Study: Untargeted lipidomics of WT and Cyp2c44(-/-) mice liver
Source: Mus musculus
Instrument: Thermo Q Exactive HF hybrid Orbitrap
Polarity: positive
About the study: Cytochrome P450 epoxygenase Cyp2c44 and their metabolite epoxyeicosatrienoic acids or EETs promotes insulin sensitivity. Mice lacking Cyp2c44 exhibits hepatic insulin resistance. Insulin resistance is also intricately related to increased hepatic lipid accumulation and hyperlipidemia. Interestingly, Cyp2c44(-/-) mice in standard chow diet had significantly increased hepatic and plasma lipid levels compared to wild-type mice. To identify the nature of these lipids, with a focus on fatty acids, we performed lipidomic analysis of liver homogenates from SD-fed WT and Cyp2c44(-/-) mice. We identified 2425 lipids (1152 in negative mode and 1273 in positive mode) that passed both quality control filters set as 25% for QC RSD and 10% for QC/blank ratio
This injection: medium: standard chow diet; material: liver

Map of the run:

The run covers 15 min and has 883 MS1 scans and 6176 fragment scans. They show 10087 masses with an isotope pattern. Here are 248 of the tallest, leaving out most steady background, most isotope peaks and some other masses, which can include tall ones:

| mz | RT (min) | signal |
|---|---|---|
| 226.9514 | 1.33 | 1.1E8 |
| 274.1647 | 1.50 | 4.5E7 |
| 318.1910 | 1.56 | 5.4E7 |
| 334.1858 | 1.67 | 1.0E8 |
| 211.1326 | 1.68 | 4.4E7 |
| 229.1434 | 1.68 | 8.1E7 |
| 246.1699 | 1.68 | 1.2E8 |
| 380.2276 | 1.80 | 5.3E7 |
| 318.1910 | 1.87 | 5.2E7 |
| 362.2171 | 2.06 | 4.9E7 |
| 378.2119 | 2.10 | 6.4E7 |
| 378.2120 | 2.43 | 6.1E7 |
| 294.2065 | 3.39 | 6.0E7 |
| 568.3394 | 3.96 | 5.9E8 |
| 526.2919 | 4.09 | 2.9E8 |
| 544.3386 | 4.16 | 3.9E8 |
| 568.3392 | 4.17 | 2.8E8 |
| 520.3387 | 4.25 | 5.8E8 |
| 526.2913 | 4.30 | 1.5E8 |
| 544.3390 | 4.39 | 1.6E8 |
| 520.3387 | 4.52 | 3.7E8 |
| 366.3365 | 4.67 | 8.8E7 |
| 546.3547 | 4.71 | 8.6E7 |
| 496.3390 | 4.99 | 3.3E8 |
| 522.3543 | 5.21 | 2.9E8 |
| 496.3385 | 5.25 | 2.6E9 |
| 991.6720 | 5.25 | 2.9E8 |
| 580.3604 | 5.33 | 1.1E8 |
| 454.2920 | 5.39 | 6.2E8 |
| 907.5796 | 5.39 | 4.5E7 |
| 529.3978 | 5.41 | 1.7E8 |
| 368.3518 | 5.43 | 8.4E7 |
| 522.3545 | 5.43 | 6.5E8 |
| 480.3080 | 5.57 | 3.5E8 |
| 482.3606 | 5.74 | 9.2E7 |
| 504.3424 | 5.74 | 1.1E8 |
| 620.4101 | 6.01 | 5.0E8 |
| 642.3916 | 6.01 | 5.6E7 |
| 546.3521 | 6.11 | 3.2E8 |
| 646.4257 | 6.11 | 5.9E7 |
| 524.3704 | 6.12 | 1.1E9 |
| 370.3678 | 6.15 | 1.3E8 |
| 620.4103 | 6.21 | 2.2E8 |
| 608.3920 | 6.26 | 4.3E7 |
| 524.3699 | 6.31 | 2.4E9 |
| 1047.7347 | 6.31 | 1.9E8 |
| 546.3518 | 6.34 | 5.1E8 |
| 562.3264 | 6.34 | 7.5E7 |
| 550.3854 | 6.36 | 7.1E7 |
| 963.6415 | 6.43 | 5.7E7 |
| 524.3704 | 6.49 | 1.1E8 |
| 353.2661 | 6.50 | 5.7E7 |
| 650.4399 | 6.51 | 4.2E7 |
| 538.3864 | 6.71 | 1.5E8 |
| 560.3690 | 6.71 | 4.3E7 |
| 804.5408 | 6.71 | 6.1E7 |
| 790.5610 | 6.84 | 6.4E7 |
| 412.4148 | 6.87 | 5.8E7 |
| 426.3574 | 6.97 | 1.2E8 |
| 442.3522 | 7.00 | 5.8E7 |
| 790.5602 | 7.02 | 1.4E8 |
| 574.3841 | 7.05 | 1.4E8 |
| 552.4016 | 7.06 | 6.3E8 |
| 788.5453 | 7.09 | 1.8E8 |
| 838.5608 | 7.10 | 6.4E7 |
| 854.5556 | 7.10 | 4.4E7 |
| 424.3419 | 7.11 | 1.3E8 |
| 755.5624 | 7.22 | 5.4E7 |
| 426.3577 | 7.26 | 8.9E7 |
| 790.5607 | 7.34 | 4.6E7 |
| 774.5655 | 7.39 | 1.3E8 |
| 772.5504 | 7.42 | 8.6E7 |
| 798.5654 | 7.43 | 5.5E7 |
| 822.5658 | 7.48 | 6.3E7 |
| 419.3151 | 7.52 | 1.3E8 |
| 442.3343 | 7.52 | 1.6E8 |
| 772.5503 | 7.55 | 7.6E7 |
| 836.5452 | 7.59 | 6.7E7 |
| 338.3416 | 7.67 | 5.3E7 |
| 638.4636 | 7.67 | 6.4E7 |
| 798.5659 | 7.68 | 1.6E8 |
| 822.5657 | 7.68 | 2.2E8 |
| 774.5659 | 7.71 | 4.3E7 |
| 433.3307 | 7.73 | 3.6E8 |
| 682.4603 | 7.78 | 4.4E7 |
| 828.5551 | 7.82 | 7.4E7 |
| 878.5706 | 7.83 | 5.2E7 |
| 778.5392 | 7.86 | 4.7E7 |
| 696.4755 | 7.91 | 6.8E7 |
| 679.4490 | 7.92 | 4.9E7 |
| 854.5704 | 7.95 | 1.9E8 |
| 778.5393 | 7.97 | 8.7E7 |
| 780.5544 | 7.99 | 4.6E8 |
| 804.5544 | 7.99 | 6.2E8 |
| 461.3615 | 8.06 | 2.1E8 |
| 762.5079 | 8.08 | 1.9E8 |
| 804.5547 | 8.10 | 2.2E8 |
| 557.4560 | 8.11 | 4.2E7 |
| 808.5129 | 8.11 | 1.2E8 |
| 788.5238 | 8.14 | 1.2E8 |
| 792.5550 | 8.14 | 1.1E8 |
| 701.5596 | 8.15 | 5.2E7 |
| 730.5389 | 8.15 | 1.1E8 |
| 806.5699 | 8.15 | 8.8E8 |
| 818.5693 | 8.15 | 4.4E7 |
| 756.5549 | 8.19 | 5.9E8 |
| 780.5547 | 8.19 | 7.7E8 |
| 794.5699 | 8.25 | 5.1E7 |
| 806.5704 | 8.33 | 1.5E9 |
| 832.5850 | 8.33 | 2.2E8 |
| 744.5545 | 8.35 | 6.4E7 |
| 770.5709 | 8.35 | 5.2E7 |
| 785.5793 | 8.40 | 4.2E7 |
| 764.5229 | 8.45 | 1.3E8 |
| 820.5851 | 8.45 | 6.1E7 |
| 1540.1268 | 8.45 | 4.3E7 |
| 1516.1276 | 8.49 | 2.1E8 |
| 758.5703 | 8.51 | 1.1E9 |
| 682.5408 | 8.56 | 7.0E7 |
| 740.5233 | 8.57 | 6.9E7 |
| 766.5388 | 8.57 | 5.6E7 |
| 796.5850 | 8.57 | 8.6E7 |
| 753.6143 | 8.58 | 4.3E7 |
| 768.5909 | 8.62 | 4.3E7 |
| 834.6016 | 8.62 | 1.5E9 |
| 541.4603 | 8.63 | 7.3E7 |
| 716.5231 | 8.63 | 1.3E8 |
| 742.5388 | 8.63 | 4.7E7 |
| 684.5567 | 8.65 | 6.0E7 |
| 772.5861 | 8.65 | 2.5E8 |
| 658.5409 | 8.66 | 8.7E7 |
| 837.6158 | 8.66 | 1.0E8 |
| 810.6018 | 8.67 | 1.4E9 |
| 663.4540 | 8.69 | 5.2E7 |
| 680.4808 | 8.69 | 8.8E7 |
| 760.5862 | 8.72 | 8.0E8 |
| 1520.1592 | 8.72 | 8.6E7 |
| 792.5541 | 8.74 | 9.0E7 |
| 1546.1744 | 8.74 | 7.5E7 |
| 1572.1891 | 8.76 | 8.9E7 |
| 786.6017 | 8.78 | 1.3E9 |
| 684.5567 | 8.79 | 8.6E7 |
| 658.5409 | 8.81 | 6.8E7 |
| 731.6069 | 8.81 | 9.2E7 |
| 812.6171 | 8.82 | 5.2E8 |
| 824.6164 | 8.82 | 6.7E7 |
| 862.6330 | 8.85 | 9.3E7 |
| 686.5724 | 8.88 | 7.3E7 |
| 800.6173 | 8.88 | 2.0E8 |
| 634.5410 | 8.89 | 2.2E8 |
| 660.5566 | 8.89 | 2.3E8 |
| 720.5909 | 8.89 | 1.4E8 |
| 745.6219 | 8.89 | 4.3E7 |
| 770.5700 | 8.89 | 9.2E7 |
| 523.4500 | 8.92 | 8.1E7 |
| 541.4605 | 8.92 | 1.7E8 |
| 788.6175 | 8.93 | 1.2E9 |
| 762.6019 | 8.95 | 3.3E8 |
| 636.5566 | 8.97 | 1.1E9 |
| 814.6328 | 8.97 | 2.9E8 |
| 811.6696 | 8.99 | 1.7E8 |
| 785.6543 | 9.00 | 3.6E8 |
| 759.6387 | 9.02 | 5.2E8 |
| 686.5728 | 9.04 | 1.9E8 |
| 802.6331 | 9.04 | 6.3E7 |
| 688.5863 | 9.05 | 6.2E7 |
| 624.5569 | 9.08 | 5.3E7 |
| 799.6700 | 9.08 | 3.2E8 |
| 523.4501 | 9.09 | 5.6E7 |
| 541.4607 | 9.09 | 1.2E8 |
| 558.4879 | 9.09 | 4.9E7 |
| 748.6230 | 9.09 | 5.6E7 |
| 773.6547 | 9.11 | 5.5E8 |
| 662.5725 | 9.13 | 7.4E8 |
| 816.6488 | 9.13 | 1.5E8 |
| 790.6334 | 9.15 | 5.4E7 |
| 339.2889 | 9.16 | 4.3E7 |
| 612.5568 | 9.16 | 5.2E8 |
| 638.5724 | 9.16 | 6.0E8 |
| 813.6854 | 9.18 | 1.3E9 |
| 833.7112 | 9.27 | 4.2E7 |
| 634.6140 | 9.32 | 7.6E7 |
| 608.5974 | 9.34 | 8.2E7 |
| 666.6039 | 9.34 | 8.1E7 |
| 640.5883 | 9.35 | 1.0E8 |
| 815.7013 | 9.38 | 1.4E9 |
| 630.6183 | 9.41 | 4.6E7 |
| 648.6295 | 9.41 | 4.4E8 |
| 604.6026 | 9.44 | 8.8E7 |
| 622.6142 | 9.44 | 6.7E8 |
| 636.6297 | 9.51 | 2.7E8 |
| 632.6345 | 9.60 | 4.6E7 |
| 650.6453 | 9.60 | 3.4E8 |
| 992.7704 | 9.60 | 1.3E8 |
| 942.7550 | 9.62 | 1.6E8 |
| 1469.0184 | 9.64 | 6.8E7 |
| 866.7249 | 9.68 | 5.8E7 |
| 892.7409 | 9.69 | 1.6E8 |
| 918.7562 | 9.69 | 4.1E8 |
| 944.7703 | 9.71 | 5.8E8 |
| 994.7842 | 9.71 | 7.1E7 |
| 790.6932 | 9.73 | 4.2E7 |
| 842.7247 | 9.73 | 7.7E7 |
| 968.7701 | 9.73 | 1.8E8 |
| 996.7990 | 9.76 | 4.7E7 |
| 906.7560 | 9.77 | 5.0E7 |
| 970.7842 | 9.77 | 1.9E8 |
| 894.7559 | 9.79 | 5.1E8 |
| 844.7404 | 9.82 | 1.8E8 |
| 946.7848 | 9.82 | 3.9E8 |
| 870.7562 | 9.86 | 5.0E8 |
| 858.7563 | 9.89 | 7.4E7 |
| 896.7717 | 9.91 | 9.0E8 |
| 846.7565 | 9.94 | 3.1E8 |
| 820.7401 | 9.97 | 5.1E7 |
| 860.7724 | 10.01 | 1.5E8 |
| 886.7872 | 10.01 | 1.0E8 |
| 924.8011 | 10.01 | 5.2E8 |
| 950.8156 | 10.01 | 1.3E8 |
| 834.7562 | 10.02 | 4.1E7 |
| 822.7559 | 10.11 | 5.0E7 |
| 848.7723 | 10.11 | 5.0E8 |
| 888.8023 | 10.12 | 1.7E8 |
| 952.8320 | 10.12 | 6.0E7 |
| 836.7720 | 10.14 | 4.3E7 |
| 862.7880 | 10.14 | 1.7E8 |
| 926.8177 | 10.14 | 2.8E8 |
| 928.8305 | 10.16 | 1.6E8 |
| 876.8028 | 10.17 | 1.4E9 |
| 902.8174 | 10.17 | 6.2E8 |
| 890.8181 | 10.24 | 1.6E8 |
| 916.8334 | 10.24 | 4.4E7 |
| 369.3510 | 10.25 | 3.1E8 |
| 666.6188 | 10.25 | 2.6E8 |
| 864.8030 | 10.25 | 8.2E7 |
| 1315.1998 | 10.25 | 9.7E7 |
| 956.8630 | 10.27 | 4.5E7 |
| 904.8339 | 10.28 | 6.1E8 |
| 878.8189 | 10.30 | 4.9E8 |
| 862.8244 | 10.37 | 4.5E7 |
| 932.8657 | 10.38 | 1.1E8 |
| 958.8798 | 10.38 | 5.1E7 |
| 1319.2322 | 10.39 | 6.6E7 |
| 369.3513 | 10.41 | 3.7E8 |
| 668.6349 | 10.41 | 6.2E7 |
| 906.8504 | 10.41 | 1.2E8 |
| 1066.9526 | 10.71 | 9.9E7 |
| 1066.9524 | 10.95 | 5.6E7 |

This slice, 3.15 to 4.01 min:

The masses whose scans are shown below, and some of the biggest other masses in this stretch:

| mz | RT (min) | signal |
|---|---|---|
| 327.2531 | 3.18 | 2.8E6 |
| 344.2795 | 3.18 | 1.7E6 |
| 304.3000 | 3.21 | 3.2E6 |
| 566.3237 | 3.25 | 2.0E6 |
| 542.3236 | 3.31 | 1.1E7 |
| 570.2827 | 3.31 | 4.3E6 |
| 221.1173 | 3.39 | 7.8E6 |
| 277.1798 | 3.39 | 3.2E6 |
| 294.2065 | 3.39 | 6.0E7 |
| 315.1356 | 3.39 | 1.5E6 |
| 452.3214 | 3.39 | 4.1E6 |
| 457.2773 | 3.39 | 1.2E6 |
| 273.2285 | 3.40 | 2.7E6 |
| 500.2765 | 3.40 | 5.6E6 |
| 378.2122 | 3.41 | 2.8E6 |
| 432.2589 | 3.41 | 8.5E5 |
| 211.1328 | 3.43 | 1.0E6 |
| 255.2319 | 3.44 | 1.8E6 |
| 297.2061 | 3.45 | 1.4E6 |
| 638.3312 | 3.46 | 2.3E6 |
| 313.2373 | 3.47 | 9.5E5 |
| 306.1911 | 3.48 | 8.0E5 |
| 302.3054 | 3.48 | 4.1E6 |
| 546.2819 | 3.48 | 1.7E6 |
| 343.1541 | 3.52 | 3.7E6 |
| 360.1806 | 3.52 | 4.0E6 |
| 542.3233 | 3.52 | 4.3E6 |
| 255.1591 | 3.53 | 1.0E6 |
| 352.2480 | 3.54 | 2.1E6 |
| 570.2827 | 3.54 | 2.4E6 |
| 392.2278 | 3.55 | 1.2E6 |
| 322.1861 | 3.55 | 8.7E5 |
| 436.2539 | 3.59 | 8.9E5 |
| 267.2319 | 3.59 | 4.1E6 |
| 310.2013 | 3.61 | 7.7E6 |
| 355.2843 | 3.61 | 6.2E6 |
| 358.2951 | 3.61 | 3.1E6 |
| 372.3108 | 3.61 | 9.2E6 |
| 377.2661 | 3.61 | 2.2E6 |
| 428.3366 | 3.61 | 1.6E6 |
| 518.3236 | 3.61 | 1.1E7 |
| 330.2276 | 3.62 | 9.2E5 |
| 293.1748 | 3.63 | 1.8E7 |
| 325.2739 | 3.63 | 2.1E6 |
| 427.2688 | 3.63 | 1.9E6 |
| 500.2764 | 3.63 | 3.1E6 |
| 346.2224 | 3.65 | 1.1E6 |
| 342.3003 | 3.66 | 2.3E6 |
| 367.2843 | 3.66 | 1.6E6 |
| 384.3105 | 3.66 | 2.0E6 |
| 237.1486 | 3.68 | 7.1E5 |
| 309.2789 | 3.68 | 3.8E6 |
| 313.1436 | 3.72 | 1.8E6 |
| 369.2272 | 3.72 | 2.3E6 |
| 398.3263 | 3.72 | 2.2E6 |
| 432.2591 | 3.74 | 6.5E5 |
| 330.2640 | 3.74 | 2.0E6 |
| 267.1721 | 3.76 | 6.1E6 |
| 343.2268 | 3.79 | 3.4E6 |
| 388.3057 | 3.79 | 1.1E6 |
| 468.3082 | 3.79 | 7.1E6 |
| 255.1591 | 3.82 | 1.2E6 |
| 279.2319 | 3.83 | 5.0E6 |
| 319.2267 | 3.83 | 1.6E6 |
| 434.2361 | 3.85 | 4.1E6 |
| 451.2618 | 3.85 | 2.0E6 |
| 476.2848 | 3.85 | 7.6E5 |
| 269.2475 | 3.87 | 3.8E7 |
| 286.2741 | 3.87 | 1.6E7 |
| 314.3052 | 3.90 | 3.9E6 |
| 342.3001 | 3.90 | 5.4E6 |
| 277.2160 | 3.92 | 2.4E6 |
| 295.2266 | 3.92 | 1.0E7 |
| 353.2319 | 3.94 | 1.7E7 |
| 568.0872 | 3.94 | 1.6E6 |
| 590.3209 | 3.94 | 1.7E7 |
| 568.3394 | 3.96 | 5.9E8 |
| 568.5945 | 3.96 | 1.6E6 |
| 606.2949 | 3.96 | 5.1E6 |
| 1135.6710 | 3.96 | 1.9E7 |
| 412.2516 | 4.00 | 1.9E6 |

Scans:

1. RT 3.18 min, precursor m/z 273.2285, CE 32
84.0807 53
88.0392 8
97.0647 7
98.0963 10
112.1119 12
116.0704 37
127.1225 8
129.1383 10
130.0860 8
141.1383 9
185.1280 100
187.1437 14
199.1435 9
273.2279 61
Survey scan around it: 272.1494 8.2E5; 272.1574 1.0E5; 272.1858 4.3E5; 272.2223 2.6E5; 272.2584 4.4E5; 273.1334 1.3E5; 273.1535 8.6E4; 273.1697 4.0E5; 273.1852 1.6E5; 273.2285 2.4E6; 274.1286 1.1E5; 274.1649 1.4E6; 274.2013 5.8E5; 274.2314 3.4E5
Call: C13H29N4O2+; most likely C13H28N4O2 as [M+H]+. No structure assigned. (p = 0.77).
Peak formulas, by exact mass: 84.0807: C5H10N+; 88.0392: C3H6NO2+; 97.0647: C6H9O+; 98.0963: C6H12N+; 112.1119: C7H14N+; 116.0704: C5H10NO2+; 127.1225: C7H15N2+; 129.1383: C7H17N2+; 130.0860: C6H12NO2+; 141.1383: C8H17N2+; 185.1280: C9H17N2O2+ (loss of C4H12N2); 187.1437: C9H19N2O2+ (loss of C4H10N2); 199.1435: C10H19N2O2+ (loss of C3H10N2); 273.2279: C13H29N4O2+ (precursor)

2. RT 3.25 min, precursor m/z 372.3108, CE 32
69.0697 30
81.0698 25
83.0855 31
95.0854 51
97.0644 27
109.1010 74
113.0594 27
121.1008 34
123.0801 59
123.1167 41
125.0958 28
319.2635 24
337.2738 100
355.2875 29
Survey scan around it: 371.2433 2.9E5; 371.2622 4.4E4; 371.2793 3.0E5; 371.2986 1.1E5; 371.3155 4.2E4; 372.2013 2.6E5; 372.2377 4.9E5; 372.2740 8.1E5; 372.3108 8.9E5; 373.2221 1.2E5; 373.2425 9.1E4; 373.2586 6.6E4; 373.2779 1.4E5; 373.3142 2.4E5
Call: C21H42NO4+; most likely C21H38O4 as [M+NH4]+. No structure assigned. (p = 0.97).
Peak formulas, by exact mass: 69.0697: C5H9+; 81.0698: C6H9+; 83.0855: C6H11+; 95.0854: C7H11+; 97.0644: C6H9O+; 109.1010: C8H13+; 113.0594: C6H9O2+; 125.0958: C8H13O+; 319.2635: C21H35O2+ (loss of 2 H2O + NH3); 337.2738: C21H37O3+ (loss of H2O + NH3)

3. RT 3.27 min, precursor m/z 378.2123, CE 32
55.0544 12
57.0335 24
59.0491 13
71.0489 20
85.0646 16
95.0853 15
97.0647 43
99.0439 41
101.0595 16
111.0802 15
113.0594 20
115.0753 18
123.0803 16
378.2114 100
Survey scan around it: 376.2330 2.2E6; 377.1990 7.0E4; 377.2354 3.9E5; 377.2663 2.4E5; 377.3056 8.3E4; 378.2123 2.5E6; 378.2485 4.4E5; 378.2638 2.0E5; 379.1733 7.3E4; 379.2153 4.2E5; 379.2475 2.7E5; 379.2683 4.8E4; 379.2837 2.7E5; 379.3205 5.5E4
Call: The ion is C17H32NO8+. (p = 0.91).
Possible structures for C17H28O8 [M+NH4]+ (probability): C(OCC(COCC1CO1)(COCC1CO1)COCC1CO1)C1CO1 12%; other 88%
Peak formulas, by exact mass: 55.0544: C4H7+; 57.0335: C3H5O+; 59.0491: C3H7O+; 71.0489: C4H7O+; 85.0646: C5H9O+; 95.0853: C7H11+; 97.0647: C6H9O+; 99.0439: C5H7O2+; 101.0595: C5H9O2+; 111.0802: C7H11O+; 113.0594: C6H9O2+; 115.0753: C6H11O2+; 378.2114: C17H32NO8+ (precursor)

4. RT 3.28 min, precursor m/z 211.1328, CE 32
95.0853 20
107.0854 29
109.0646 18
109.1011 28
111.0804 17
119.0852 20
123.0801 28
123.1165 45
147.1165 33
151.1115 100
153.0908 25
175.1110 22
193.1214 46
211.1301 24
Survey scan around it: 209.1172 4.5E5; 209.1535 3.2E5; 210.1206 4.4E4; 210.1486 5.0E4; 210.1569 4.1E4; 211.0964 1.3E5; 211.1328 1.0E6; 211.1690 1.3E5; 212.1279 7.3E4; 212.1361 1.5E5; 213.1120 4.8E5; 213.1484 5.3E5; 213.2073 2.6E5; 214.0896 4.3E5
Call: The ion is C12H19O3+. (p = 1.00).
Peak formulas, by exact mass: 95.0853: C7H11+; 107.0854: C8H11+; 109.0646: C7H9O+; 109.1011: C8H13+; 111.0804: C7H11O+; 119.0852: C9H11+ (loss of C3H8O3); 147.1165: C11H15+ (loss of CH2O2 + H2O); 151.1115: C10H15O+ (loss of C2H4O2); 153.0908: C9H13O2+ (loss of C3H6O); 175.1110: C12H15O+ (loss of 2 H2O); 193.1214: C12H17O2+ (loss of H2O); 211.1301: C12H19O3+ (precursor)

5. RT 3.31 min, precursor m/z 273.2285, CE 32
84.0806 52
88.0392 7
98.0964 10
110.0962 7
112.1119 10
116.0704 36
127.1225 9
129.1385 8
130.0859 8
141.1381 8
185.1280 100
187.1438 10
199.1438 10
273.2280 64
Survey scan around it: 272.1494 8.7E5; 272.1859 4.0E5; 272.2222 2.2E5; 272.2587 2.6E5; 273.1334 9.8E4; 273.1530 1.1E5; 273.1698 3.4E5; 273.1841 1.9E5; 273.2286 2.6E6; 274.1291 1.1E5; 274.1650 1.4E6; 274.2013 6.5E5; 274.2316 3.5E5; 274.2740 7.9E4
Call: C13H29N4O2+; most likely C13H28N4O2 as [M+H]+. No structure assigned. (p = 0.77).
Peak formulas, by exact mass: 84.0806: C5H10N+; 88.0392: C3H6NO2+; 98.0964: C6H12N+; 110.0962: C7H12N+; 112.1119: C7H14N+; 116.0704: C5H10NO2+; 127.1225: C7H15N2+; 129.1385: C7H17N2+; 130.0859: C6H12NO2+; 141.1381: C8H17N2+; 185.1280: C9H17N2O2+ (loss of C4H12N2); 187.1438: C9H19N2O2+ (loss of C4H10N2); 199.1438: C10H19N2O2+ (loss of C3H10N2); 273.2280: C13H29N4O2+ (precursor)

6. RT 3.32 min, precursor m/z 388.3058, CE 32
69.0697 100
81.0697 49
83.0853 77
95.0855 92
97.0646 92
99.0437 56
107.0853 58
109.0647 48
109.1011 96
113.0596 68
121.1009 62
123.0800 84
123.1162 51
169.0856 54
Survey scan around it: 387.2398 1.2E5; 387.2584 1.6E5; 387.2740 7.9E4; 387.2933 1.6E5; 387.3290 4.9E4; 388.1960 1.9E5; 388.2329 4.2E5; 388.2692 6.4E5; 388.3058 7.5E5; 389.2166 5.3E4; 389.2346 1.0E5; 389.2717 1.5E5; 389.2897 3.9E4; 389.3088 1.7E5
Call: C21H42NO5+; most likely C21H38O5 as [M+NH4]+. No structure assigned. (p = 0.97).
Peak formulas, by exact mass: 69.0697: C5H9+; 81.0697: C6H9+; 83.0853: C6H11+; 95.0855: C7H11+; 97.0646: C6H9O+; 99.0437: C5H7O2+; 107.0853: C8H11+; 109.0647: C7H9O+; 109.1011: C8H13+; 113.0596: C6H9O2+; 169.0856: C9H13O3+

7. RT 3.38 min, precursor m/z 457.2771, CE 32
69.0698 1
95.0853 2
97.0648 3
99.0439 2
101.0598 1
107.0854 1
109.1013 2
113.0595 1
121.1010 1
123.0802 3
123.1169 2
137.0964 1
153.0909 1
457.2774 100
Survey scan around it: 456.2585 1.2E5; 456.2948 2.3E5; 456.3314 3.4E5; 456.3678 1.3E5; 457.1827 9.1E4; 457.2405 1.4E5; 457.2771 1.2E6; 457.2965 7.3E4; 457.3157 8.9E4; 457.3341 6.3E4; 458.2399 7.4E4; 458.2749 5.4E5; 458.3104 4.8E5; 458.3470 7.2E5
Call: [M+Na]+ of C22H42O8; probably Bis[2-(2-butoxyethoxy)ethyl] hexandioate, CCCCOCCOCCOC(=O)CCCCC(=O)OCCOCCOCCCC or a near isomer. This ion alone may not settle the call. (p = 0.79).
Peak formulas, by exact mass: 69.0698: C5H9+; 95.0853: C7H11+; 97.0648: C6H9O+; 99.0439: C5H7O2+; 101.0598: C5H9O2+; 107.0854: C8H11+; 109.1013: C8H13+; 113.0595: C6H9O2+; 137.0964: C9H13O+; 153.0909: C9H13O2+; 457.2774: C22H42NaO8+ (precursor)

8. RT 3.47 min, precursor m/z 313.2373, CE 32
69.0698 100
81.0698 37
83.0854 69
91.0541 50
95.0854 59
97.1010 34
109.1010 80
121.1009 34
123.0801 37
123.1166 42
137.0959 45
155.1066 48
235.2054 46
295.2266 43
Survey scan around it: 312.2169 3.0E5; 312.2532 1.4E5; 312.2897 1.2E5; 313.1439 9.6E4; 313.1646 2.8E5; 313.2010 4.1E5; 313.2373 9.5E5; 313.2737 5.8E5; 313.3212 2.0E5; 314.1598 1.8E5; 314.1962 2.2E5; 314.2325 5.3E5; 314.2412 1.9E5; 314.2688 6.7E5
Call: C18H33O4+; most likely C18H32O4 as [M+H]+. No structure assigned. (p = 0.70) The spectrum may be mixed.
Peak formulas, by exact mass: 69.0698: C5H9+; 81.0698: C6H9+; 83.0854: C6H11+; 91.0541: C7H7+; 95.0854: C7H11+; 97.1010: C7H13+; 109.1010: C8H13+; 137.0959: C9H13O+; 155.1066: C9H15O2+; 235.2054: C16H27O+ (loss of C2H6O3); 295.2266: C18H31O3+ (loss of H2O)

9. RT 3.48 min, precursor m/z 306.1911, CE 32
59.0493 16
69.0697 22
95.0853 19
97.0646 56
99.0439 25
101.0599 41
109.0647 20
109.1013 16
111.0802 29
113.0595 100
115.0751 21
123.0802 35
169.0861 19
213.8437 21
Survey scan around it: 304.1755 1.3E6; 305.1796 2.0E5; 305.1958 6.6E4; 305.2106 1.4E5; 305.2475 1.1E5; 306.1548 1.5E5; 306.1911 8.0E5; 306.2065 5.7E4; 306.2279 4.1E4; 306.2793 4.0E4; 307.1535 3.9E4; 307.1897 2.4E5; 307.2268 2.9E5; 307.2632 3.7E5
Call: C14H28NO6+; most likely C14H24O6 as [M+NH4]+. No structure assigned. (p = 0.86).
Peak formulas, by exact mass: 59.0493: C3H7O+; 69.0697: C5H9+; 95.0853: C7H11+; 97.0646: C6H9O+; 99.0439: C5H7O2+; 101.0599: C5H9O2+; 109.0647: C7H9O+; 109.1013: C8H13+; 111.0802: C7H11O+; 113.0595: C6H9O2+; 115.0751: C6H11O2+

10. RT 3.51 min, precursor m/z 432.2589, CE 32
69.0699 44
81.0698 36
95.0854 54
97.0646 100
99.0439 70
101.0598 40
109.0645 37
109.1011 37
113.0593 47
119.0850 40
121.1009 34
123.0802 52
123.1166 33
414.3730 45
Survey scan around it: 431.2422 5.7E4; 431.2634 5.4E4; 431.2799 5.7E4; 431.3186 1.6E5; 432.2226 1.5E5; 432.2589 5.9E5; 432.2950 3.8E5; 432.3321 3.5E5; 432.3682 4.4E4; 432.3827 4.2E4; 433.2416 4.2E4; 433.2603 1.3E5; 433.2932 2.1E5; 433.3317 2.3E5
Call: C21H38NO8+; most likely C21H34O8 as [M+NH4]+. No structure assigned. (p = 0.80) The spectrum may be mixed.
Peak formulas, by exact mass: 69.0699: C5H9+; 81.0698: C6H9+; 95.0854: C7H11+; 97.0646: C6H9O+; 99.0439: C5H7O2+; 101.0598: C5H9O2+; 109.0645: C7H9O+; 109.1011: C8H13+; 113.0593: C6H9O2+; 119.0850: C9H11+

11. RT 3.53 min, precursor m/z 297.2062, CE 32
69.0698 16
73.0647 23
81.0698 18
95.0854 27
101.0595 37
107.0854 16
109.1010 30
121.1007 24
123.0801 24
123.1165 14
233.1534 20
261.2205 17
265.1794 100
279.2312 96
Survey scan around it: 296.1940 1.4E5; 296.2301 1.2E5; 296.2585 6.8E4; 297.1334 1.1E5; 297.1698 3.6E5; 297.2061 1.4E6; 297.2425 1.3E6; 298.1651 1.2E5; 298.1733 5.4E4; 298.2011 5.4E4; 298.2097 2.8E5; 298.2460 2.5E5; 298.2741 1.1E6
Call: Best ion formula, uncertain: C17H29O4+. This ion alone may not settle the call. (p = 0.71) The spectrum may be mixed.
Peak formulas, by exact mass: 69.0698: C5H9+; 73.0647: C4H9O+; 81.0698: C6H9+; 95.0854: C7H11+; 101.0595: C5H9O2+; 107.0854: C8H11+; 109.1010: C8H13+; 233.1534: C15H21O2+; 265.1794: C16H25O3+ (loss of CH4O)

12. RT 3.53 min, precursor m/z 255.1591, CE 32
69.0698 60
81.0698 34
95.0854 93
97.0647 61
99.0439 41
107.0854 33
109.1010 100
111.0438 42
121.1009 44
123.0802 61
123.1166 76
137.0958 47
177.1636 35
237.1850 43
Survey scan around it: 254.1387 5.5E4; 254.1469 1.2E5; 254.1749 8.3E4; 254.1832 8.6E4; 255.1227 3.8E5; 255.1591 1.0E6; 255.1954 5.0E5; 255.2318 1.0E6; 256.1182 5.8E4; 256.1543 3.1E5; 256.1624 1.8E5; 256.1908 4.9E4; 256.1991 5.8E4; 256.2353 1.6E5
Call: Best ion formula, uncertain: C14H23O4+. (p = 0.87) The spectrum may be mixed.
Peak formulas, by exact mass: 69.0698: C5H9+; 81.0698: C6H9+; 95.0854: C7H11+; 97.0647: C6H9O+; 99.0439: C5H7O2+; 107.0854: C8H11+; 109.1010: C8H13+; 111.0438: C6H7O2+; 137.0958: C9H13O+; 177.1636: C13H21+ (loss of CH2O4)

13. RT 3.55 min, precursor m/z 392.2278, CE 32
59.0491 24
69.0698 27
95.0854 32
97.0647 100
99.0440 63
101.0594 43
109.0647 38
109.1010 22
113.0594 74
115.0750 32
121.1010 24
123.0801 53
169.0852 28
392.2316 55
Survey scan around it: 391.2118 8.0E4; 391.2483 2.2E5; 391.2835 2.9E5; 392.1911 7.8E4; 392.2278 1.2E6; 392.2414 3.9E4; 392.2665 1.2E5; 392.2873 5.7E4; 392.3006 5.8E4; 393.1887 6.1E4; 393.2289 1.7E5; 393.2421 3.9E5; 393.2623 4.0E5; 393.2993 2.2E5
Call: Tentative formulas, best first: C18H34NO8+ 0.71. Under C18H34NO8+: assigned ions: 169.0852 C9H13O3+, 115.0750 C6H11O2+, 113.0594 C6H9O2+, 109.1010 C8H13+, 109.0647 C7H9O+, 101.0594 C5H9O2+, 99.0440 C5H7O2+, 97.0647 C6H9O+, 95.0854 C7H11+, 69.0698 C5H9+, 59.0491 C3H7O+. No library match.

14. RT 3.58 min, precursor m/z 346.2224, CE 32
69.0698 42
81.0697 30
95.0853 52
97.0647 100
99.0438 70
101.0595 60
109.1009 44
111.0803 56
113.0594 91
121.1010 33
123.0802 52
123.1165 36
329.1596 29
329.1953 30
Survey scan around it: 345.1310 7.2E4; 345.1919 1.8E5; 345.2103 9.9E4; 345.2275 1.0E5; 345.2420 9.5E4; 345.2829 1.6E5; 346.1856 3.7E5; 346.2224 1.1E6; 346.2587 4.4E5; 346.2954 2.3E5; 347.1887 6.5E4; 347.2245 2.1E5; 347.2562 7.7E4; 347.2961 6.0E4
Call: C17H32NO6+; most likely C17H28O6 as [M+NH4]+. No structure assigned. (p = 0.84) The spectrum may be mixed.
Peak formulas, by exact mass: 69.0698: C5H9+; 81.0697: C6H9+; 95.0853: C7H11+; 97.0647: C6H9O+; 99.0438: C5H7O2+; 101.0595: C5H9O2+; 109.1009: C8H13+; 111.0803: C7H11O+; 113.0594: C6H9O2+; 329.1953: C17H29O6+ (loss of NH3)

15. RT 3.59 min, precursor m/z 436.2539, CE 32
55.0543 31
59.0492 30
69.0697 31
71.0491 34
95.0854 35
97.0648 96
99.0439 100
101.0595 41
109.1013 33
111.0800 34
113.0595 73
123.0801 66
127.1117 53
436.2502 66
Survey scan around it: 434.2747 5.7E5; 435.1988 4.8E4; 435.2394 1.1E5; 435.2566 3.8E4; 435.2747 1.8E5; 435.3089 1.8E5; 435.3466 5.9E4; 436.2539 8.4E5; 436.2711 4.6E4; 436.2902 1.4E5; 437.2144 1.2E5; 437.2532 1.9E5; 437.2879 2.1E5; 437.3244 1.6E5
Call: C20H38NO9+; most likely C20H34O9 as [M+NH4]+. No structure assigned. (p = 0.83).
Peak formulas, by exact mass: 55.0543: C4H7+; 59.0492: C3H7O+; 69.0697: C5H9+; 71.0491: C4H7O+; 95.0854: C7H11+; 97.0648: C6H9O+; 99.0439: C5H7O2+; 101.0595: C5H9O2+; 109.1013: C8H13+; 111.0800: C7H11O+; 113.0595: C6H9O2+; 127.1117: C8H15O+; 436.2502: C20H38NO9+ (precursor)

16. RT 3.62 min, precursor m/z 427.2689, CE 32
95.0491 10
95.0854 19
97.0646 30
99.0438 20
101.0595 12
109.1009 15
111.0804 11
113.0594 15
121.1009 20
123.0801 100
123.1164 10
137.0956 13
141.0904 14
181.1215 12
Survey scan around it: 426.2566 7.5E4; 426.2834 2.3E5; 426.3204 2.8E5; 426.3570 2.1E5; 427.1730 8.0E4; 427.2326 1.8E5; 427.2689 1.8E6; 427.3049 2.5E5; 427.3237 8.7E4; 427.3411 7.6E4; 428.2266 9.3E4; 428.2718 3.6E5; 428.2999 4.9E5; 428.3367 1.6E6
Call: Best ion formula, uncertain: C23H39O7+. This ion alone may not settle the call. (p = 0.66).
Peak formulas, by exact mass: 95.0491: C6H7O+; 95.0854: C7H11+; 97.0646: C6H9O+; 99.0438: C5H7O2+; 101.0595: C5H9O2+; 109.1009: C8H13+; 111.0804: C7H11O+; 113.0594: C6H9O2+; 137.0956: C9H13O+; 141.0904: C8H13O2+; 181.1215: C11H17O2+

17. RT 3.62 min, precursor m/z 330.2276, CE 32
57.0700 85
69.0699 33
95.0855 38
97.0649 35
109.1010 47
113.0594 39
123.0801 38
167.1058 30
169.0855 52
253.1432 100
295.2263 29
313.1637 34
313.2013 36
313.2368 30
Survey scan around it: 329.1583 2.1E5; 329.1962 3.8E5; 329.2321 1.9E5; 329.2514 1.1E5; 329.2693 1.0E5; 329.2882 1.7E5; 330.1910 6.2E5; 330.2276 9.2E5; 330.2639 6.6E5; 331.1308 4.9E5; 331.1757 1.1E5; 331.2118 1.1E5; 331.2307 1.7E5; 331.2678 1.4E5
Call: C17H32NO5+; most likely C17H28O5 as [M+NH4]+. No structure assigned. (p = 0.88) The spectrum may be mixed.
Peak formulas, by exact mass: 57.0700: C4H9+; 69.0699: C5H9+; 95.0855: C7H11+; 97.0649: C6H9O+; 109.1010: C8H13+; 113.0594: C6H9O2+; 167.1058: C10H15O2+; 169.0855: C9H13O3+; 253.1432: C14H21O4+; 313.2013: C17H29O5+ (loss of NH3)

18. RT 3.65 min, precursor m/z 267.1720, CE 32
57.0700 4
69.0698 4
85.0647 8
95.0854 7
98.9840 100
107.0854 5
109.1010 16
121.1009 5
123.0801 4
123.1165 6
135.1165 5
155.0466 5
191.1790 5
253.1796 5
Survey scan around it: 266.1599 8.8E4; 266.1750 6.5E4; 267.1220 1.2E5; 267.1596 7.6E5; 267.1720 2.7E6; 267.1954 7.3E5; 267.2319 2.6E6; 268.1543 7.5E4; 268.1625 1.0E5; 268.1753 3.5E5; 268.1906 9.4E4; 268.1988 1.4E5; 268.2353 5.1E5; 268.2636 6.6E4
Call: Likely Tributyl phosphate, CCCCOP(=O)(OCCCC)OCCCC (C12H27O4P, [M+H]+). (p = 0.78) The spectrum may be mixed.
Possible structures for C12H27O4P [M+H]+ (probability): Tributyl phosphate, CCCCOP(=O)(OCCCC)OCCCC 78%; other 22%
Peak formulas, by exact mass: 69.0698: C5H9+; 85.0647: C5H9O+; 95.0854: C7H11+; 98.9840: H4O4P+; 107.0854: C8H11+; 109.1010: C8H13+; 135.1165: C10H15+; 155.0466: C4H12O4P+

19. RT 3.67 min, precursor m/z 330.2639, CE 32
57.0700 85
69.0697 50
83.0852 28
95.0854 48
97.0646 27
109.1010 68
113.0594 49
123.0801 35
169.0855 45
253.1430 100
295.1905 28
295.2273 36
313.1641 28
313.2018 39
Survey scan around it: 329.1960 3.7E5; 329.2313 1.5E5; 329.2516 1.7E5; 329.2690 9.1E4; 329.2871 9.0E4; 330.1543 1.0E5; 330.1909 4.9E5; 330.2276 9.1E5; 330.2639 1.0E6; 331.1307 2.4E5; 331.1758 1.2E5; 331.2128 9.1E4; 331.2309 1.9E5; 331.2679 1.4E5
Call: C18H36NO4+; most likely C18H32O4 as [M+NH4]+. No structure assigned. (p = 0.94) The spectrum may be mixed.
Peak formulas, by exact mass: 57.0700: C4H9+; 69.0697: C5H9+; 83.0852: C6H11+; 95.0854: C7H11+; 97.0646: C6H9O+; 109.1010: C8H13+; 113.0594: C6H9O2+; 169.0855: C9H13O3+; 295.2273: C18H31O3+ (loss of H2O + NH3)

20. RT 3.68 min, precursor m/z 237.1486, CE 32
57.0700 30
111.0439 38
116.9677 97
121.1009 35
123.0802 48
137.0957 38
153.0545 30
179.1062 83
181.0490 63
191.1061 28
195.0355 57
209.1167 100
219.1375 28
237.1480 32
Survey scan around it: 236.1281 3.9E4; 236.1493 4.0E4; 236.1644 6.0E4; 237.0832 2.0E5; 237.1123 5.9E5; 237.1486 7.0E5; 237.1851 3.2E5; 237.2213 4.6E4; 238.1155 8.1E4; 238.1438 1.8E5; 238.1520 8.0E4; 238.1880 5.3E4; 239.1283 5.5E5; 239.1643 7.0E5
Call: C14H21O3+; most likely C14H20O3 as [M+H]+. No structure assigned. (p = 0.73) The spectrum may be mixed.
Possible structures for C14H20O3 [M+H]+ (probability): CC(=O)C=C(C)C12OOC(C=C1C)CC2(C)C 11%; other 89%
Peak formulas, by exact mass: 57.0700: C4H9+; 111.0439: C6H7O2+; 137.0957: C9H13O+; 153.0545: C8H9O3+ (loss of C6H12); 179.1062: C11H15O2+ (loss of C3H6O); 191.1061: C12H15O2+ (loss of C2H6O); 209.1167: C12H17O3+ (loss of C2H4); 219.1375: C14H19O2+ (loss of H2O); 237.1480: C14H21O3+ (precursor)

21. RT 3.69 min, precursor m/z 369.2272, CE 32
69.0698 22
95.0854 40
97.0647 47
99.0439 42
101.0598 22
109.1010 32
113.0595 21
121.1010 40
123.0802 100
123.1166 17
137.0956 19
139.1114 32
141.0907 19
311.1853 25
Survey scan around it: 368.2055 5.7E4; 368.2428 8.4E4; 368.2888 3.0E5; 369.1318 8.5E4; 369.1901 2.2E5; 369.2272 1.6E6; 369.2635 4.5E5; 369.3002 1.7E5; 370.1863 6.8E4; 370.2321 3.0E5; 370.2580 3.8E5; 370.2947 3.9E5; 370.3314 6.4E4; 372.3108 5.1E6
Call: C20H33O6+; most likely C20H32O6 as [M+H]+. No structure assigned. A better scan would help confirm this. (p = 0.75).
Peak formulas, by exact mass: 69.0698: C5H9+; 95.0854: C7H11+; 97.0647: C6H9O+; 99.0439: C5H7O2+; 101.0598: C5H9O2+; 109.1010: C8H13+; 113.0595: C6H9O2+; 137.0956: C9H13O+; 139.1114: C9H15O+; 141.0907: C8H13O2+; 311.1853: C17H27O5+ (loss of C3H6O)

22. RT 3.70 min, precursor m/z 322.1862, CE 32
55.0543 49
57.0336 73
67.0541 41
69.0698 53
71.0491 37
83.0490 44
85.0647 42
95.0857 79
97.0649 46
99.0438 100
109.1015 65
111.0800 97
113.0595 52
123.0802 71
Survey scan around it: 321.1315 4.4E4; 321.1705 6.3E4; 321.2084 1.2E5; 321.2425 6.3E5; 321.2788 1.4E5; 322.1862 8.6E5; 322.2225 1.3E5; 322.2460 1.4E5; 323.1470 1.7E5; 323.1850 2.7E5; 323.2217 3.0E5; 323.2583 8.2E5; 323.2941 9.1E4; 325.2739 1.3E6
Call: C14H28NO7+; most likely C14H24O7 as [M+NH4]+. No structure assigned. (p = 0.75).
Peak formulas, by exact mass: 55.0543: C4H7+; 57.0336: C3H5O+; 67.0541: C5H7+; 69.0698: C5H9+; 71.0491: C4H7O+; 83.0490: C5H7O+; 85.0647: C5H9O+; 95.0857: C7H11+; 97.0649: C6H9O+; 99.0438: C5H7O2+; 109.1015: C8H13+; 111.0800: C7H11O+; 113.0595: C6H9O2+

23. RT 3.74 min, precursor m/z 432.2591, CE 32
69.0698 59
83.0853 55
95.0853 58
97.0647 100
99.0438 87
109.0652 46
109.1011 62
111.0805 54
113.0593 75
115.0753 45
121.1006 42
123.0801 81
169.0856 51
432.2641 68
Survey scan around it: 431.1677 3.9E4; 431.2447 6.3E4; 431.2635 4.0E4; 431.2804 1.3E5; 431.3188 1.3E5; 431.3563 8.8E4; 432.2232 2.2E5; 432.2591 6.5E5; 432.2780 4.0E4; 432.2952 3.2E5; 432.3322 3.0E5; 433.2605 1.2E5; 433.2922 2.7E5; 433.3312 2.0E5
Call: Tentative formulas, best first: C21H38NO8+ 0.68. Under C21H38NO8+: peaks explained: 169.0856 C9H13O3+, 115.0753 C6H11O2+, 113.0593 C6H9O2+, 111.0805 C7H11O+, 109.1011 C8H13+, 109.0652 C7H9O+, 99.0438 C5H7O2+, 97.0647 C6H9O+, 95.0853 C7H11+, 83.0853 C6H11+, 69.0698 C5H9+. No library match. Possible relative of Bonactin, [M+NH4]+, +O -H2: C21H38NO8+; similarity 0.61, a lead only. The spectrum may be mixed.

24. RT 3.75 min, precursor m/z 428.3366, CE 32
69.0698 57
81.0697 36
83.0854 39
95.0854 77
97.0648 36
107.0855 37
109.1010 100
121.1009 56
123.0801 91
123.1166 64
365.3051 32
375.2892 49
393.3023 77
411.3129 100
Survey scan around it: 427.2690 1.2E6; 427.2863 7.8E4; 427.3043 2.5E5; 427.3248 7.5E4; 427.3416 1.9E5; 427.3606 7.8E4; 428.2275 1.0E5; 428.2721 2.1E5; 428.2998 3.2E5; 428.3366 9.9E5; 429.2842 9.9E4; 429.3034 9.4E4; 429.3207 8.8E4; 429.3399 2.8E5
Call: C24H46NO5+; most likely C24H42O5 as [M+NH4]+. No structure assigned. (p = 0.97).
Peak formulas, by exact mass: 69.0698: C5H9+; 81.0697: C6H9+; 83.0854: C6H11+; 95.0854: C7H11+; 97.0648: C6H9O+; 107.0855: C8H11+; 109.1010: C8H13+; 365.3051: C23H41O3+ (loss of CH5NO2); 375.2892: C24H39O3+ (loss of 2 H2O + NH3)

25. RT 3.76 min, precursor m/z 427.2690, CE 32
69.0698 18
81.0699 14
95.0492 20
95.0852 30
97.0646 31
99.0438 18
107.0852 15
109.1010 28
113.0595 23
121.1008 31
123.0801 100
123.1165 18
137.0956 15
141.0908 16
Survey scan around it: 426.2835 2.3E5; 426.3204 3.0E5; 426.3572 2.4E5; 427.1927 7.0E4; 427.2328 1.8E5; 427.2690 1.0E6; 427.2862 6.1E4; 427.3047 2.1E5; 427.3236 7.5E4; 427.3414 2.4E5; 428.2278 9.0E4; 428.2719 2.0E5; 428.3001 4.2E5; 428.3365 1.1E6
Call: Best ion formula, uncertain: C23H39O7+. This ion alone may not settle the call. (p = 0.51).
Peak formulas, by exact mass: 69.0698: C5H9+; 81.0699: C6H9+; 95.0492: C6H7O+; 95.0852: C7H11+; 97.0646: C6H9O+; 99.0438: C5H7O2+; 107.0852: C8H11+; 109.1010: C8H13+; 113.0595: C6H9O2+; 137.0956: C9H13O+; 141.0908: C8H13O2+

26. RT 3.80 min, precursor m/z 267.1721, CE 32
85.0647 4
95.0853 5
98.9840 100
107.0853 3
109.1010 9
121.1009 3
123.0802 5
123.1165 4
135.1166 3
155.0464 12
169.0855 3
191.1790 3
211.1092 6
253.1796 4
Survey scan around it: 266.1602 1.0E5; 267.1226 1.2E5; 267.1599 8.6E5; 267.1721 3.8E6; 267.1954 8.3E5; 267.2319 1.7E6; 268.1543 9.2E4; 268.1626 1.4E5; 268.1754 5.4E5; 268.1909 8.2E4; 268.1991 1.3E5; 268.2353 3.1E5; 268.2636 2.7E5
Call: Likely Tributyl phosphate, CCCCOP(=O)(OCCCC)OCCCC (C12H27O4P, [M+H]+). (p = 0.87). Class: Organic phosphoric acids and derivatives.
Possible structures for C12H27O4P [M+H]+ (probability): Tributyl phosphate, CCCCOP(=O)(OCCCC)OCCCC 87%; other 13%
Peak formulas, by exact mass: 85.0647: C5H9O+; 95.0853: C7H11+; 98.9840: H4O4P+; 109.1010: C8H13+; 155.0464: C4H12O4P+; 211.1092: C8H20O4P+ (loss of C4H8)

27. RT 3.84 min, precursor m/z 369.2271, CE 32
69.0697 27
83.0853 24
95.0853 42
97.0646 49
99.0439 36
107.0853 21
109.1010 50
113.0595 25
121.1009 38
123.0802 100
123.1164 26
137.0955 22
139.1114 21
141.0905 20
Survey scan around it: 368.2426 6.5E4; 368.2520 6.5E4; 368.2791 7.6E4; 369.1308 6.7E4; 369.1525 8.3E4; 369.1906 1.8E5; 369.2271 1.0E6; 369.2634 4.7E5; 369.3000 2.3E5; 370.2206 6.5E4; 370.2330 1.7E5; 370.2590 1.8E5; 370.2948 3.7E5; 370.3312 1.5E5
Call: C20H33O6+; most likely C20H32O6 as [M+H]+. No structure assigned. (p = 0.79) The spectrum may be mixed.
Peak formulas, by exact mass: 69.0697: C5H9+; 83.0853: C6H11+; 95.0853: C7H11+; 97.0646: C6H9O+; 99.0439: C5H7O2+; 107.0853: C8H11+; 109.1010: C8H13+; 113.0595: C6H9O2+; 137.0955: C9H13O+; 139.1114: C9H15O+; 141.0905: C8H13O2+

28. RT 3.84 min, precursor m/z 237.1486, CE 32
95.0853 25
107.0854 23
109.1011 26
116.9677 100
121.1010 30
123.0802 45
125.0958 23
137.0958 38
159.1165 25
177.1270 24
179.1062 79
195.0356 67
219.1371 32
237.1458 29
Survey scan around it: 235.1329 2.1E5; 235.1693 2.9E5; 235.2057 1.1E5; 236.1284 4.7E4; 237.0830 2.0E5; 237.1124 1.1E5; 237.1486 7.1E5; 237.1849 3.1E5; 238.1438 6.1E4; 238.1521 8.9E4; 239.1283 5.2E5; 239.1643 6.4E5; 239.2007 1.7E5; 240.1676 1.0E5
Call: Best ion formula, uncertain: C14H21O3+. (p = 0.85).
Peak formulas, by exact mass: 95.0853: C7H11+; 107.0854: C8H11+; 109.1011: C8H13+; 125.0958: C8H13O+; 137.0958: C9H13O+; 159.1165: C12H15+ (loss of C2H6O3); 177.1270: C12H17O+ (loss of C2H4O2); 179.1062: C11H15O2+ (loss of C3H6O); 219.1371: C14H19O2+ (loss of H2O); 237.1458: C14H21O3+ (precursor)

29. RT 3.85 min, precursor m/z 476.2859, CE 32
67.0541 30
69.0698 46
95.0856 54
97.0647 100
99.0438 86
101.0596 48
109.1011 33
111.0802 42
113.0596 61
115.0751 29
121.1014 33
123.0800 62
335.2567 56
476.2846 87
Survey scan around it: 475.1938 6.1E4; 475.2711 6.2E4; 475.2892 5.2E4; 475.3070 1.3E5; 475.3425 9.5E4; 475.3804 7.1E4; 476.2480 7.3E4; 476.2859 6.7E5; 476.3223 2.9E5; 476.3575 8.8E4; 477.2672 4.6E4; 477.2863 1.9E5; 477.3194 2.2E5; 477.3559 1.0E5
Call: Best ion formula, uncertain: C23H42NO9+. (p = 0.55).
Peak formulas, by exact mass: 67.0541: C5H7+; 69.0698: C5H9+; 95.0856: C7H11+; 97.0647: C6H9O+; 99.0438: C5H7O2+; 101.0596: C5H9O2+; 109.1011: C8H13+; 111.0802: C7H11O+; 113.0596: C6H9O2+; 115.0751: C6H11O2+; 335.2567: C21H35O3+; 476.2846: C23H42NO9+ (precursor)

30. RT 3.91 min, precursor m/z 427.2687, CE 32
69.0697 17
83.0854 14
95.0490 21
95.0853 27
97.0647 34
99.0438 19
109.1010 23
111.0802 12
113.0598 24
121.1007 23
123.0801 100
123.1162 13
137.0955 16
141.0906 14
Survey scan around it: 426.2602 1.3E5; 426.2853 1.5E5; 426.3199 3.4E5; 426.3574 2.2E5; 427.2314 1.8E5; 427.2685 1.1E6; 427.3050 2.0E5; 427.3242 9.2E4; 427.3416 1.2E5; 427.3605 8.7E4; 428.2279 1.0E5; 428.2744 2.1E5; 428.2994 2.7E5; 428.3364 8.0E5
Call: Tentative formulas, best first: C23H39O7+ 0.76. Under C23H39O7+: fragment formulas: 141.0906 C8H13O2+, 137.0955 C9H13O+, 113.0598 C6H9O2+, 111.0802 C7H11O+, 109.1010 C8H13+, 99.0438 C5H7O2+, 97.0647 C6H9O+, 95.0853 C7H11+, 95.0490 C6H7O+, 83.0854 C6H11+, 69.0697 C5H9+. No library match. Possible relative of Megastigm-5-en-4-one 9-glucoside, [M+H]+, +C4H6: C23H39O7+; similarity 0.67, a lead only.

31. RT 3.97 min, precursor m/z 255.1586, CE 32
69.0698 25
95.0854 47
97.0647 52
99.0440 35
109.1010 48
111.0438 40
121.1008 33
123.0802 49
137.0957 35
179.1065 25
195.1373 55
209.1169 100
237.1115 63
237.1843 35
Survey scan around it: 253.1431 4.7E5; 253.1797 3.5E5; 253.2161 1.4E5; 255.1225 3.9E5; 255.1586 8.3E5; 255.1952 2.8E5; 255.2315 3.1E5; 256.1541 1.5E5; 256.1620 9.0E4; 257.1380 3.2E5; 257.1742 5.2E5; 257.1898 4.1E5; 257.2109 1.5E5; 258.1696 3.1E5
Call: Best ion formula, uncertain: C14H23O4+. (p = 0.53) The spectrum may be mixed.
Peak formulas, by exact mass: 69.0698: C5H9+; 95.0854: C7H11+; 97.0647: C6H9O+; 99.0440: C5H7O2+; 109.1010: C8H13+; 111.0438: C6H7O2+; 137.0957: C9H13O+; 179.1065: C11H15O2+ (loss of C3H8O2); 195.1373: C12H19O2+ (loss of C2H4O2); 209.1169: C12H17O3+ (loss of C2H6O)

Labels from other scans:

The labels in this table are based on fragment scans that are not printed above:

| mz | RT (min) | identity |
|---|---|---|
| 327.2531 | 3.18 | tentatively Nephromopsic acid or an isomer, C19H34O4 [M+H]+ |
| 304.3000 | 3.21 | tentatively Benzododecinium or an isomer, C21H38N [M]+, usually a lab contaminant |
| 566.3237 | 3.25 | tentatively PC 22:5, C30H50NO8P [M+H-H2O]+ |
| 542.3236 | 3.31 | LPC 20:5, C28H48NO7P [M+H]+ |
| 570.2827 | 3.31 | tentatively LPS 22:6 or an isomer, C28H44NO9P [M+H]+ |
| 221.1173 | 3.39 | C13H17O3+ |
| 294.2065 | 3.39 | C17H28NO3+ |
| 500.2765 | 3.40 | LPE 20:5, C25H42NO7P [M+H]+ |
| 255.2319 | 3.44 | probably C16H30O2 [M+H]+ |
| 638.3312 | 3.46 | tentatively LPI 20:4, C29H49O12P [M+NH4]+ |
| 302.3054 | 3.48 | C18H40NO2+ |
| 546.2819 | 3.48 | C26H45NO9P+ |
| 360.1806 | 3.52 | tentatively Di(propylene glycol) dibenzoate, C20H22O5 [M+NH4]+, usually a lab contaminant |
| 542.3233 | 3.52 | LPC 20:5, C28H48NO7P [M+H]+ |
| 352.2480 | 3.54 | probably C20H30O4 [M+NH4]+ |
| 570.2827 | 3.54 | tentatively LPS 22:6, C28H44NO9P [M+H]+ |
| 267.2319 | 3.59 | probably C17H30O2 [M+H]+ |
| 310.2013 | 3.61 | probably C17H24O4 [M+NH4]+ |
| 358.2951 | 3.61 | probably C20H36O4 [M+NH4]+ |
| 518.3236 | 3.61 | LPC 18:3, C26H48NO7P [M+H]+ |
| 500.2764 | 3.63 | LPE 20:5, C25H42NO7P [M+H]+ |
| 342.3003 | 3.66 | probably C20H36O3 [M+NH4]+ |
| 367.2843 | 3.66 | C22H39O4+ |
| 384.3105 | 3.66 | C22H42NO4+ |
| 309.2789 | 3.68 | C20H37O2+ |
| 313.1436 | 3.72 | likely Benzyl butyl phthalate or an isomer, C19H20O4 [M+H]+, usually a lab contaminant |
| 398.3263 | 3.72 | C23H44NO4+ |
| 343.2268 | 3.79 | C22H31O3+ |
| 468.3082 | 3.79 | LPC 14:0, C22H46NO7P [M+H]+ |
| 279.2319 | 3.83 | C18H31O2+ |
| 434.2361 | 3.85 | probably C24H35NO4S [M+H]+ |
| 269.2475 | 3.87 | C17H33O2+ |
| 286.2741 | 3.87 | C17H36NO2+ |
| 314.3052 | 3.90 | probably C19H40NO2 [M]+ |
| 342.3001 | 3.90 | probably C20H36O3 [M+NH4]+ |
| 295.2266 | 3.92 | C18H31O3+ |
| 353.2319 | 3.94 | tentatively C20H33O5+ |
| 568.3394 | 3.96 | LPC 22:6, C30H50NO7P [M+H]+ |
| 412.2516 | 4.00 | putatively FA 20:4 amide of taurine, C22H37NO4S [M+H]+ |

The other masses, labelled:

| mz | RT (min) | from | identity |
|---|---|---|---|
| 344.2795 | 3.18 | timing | probably [M+NH4]+ of the molecule that gives 327.2531 (tentatively Nephromopsic acid or an isomer) |
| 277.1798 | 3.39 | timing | probably [M+H]+ of the molecule that gives 294.2065 (C17H24O3) |
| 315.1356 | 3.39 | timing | probably [M+K]+ of the molecule that gives 294.2065 (C17H24O3) |
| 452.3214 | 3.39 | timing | probably [M+NH4]+ of the molecule that gives 457.2773 (likely Bis[2-(2-butoxyethoxy)ethyl] hexandioate or an isomer), usually a lab contaminant |
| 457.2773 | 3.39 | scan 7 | likely Bis[2-(2-butoxyethoxy)ethyl] hexandioate or an isomer, C22H42O8 [M+Na]+, usually a lab contaminant |
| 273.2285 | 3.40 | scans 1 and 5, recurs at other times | probably C13H28N4O2 [M+H]+ (perhaps background, or a peak's tail) |
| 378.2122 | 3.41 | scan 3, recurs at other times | C17H32NO8+ (perhaps background, or a peak's tail) |
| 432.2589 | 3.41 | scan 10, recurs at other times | probably C21H34O8 [M+NH4]+ (the spectrum may be mixed) (perhaps background, or a peak's tail) |
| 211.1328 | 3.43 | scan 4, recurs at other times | C12H19O3+ (perhaps background, or a peak's tail) |
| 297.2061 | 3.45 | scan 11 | tentatively C17H29O4+ (the spectrum may be mixed) |
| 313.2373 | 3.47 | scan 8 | probably C18H32O4 [M+H]+ (the spectrum may be mixed) |
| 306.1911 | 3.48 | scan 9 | probably C14H24O6 [M+NH4]+ |
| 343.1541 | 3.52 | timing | probably [M+H]+ of the molecule that gives 360.1806 (tentatively Di(propylene glycol) dibenzoate), usually a lab contaminant |
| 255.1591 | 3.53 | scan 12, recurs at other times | tentatively C14H23O4+ (the spectrum may be mixed) (perhaps background, or a peak's tail) |
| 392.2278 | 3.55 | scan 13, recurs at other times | unlabelled (perhaps background, or a peak's tail) |
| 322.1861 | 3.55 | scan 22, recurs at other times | probably C14H24O7 [M+NH4]+ (perhaps background, or a peak's tail) |
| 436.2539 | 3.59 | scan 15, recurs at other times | probably C20H34O9 [M+NH4]+ (perhaps background, or a peak's tail) |
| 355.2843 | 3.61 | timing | probably [M+H]+ of the molecule that gives 372.3108 (C21H38O4) |
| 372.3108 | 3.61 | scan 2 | probably C21H38O4 [M+NH4]+ |
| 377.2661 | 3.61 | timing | probably [M+Na]+ of the molecule that gives 372.3108 (C21H38O4) |
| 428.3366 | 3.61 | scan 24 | probably C24H42O5 [M+NH4]+ |
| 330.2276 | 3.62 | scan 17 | probably C17H28O5 [M+NH4]+ (the spectrum may be mixed) |
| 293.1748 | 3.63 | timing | probably [M+H]+ of the molecule that gives 310.2013 (C17H24O4) |
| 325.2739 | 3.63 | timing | probably [M+H]+ of the molecule that gives 342.3003 (C20H36O3) |
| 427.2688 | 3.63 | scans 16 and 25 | tentatively C23H39O7+ |
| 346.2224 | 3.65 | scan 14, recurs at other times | probably C17H28O6 [M+NH4]+ (the spectrum may be mixed) (perhaps background, or a peak's tail) |
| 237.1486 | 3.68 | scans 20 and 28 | probably C14H20O3 [M+H]+ (the spectrum may be mixed) |
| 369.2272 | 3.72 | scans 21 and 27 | probably C20H32O6 [M+H]+ |
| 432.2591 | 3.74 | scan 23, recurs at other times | unlabelled (perhaps background, or a peak's tail) |
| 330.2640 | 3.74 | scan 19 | probably C18H32O4 [M+NH4]+ (the spectrum may be mixed) |
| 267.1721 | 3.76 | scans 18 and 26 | likely Tributyl phosphate, C12H27O4P [M+H]+ (the spectrum may be mixed), usually a lab contaminant |
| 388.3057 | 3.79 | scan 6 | probably C21H38O5 [M+NH4]+ |
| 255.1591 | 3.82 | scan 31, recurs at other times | tentatively C14H23O4+ (the spectrum may be mixed) (perhaps background, or a peak's tail) |
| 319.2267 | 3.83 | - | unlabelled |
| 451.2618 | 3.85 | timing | probably [M+NH4]+ of the molecule that gives 434.2361 (C24H35NO4S) |
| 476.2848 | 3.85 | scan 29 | tentatively C23H42NO9+ |
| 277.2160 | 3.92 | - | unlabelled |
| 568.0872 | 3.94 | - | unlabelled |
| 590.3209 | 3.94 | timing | probably [M+Na]+ of the molecule that gives 568.3394 (LPC 22:6) |
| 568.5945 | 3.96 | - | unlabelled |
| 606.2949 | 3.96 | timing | probably [M+K]+ of the molecule that gives 568.3394 (LPC 22:6) |
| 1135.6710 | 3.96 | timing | probably [2M+H]+ of the molecule that gives 568.3394 (LPC 22:6) |

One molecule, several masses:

- At 3.18 min, 2 masses probably come from one molecule, tentatively Nephromopsic acid or an isomer (C19H34O4): 327.2531 [M+H]+ and 344.2795 [M+NH4]+.
- At 3.39 min, 2 masses probably come from one molecule, likely Bis[2-(2-butoxyethoxy)ethyl] hexandioate or an isomer (C22H42O8), usually a lab contaminant: 457.2773 [M+Na]+ and 452.3214 [M+NH4]+.
- At 3.39 min, 3 masses probably come from one molecule, C17H24O3: 294.2065 [M+NH4]+, 277.1798 [M+H]+ and 315.1356 [M+K]+.
- At 3.52 min, 2 masses probably come from one molecule, tentatively Di(propylene glycol) dibenzoate (C20H22O5), usually a lab contaminant: 360.1806 [M+NH4]+ and 343.1541 [M+H]+.
- At 3.61 min, 3 masses probably come from one molecule, C21H38O4: 372.3108 [M+NH4]+, 355.2843 [M+H]+ and 377.2661 [M+Na]+.
- At 3.61 min, 2 masses probably come from one molecule, C17H24O4: 310.2013 [M+NH4]+ and 293.1748 [M+H]+.
- At 3.66 min, 2 masses probably come from one molecule, C20H36O3: 342.3003 [M+NH4]+ and 325.2739 [M+H]+.
- At 3.85 min, 2 masses probably come from one molecule, C24H35NO4S: 434.2361 [M+H]+ and 451.2618 [M+NH4]+.
- At 3.96 min, 4 masses probably come from one molecule, LPC 22:6 (C30H50NO7P): 568.3394 [M+H]+, 590.3209 [M+Na]+, 606.2949 [M+K]+ and 1135.6710 [2M+H]+.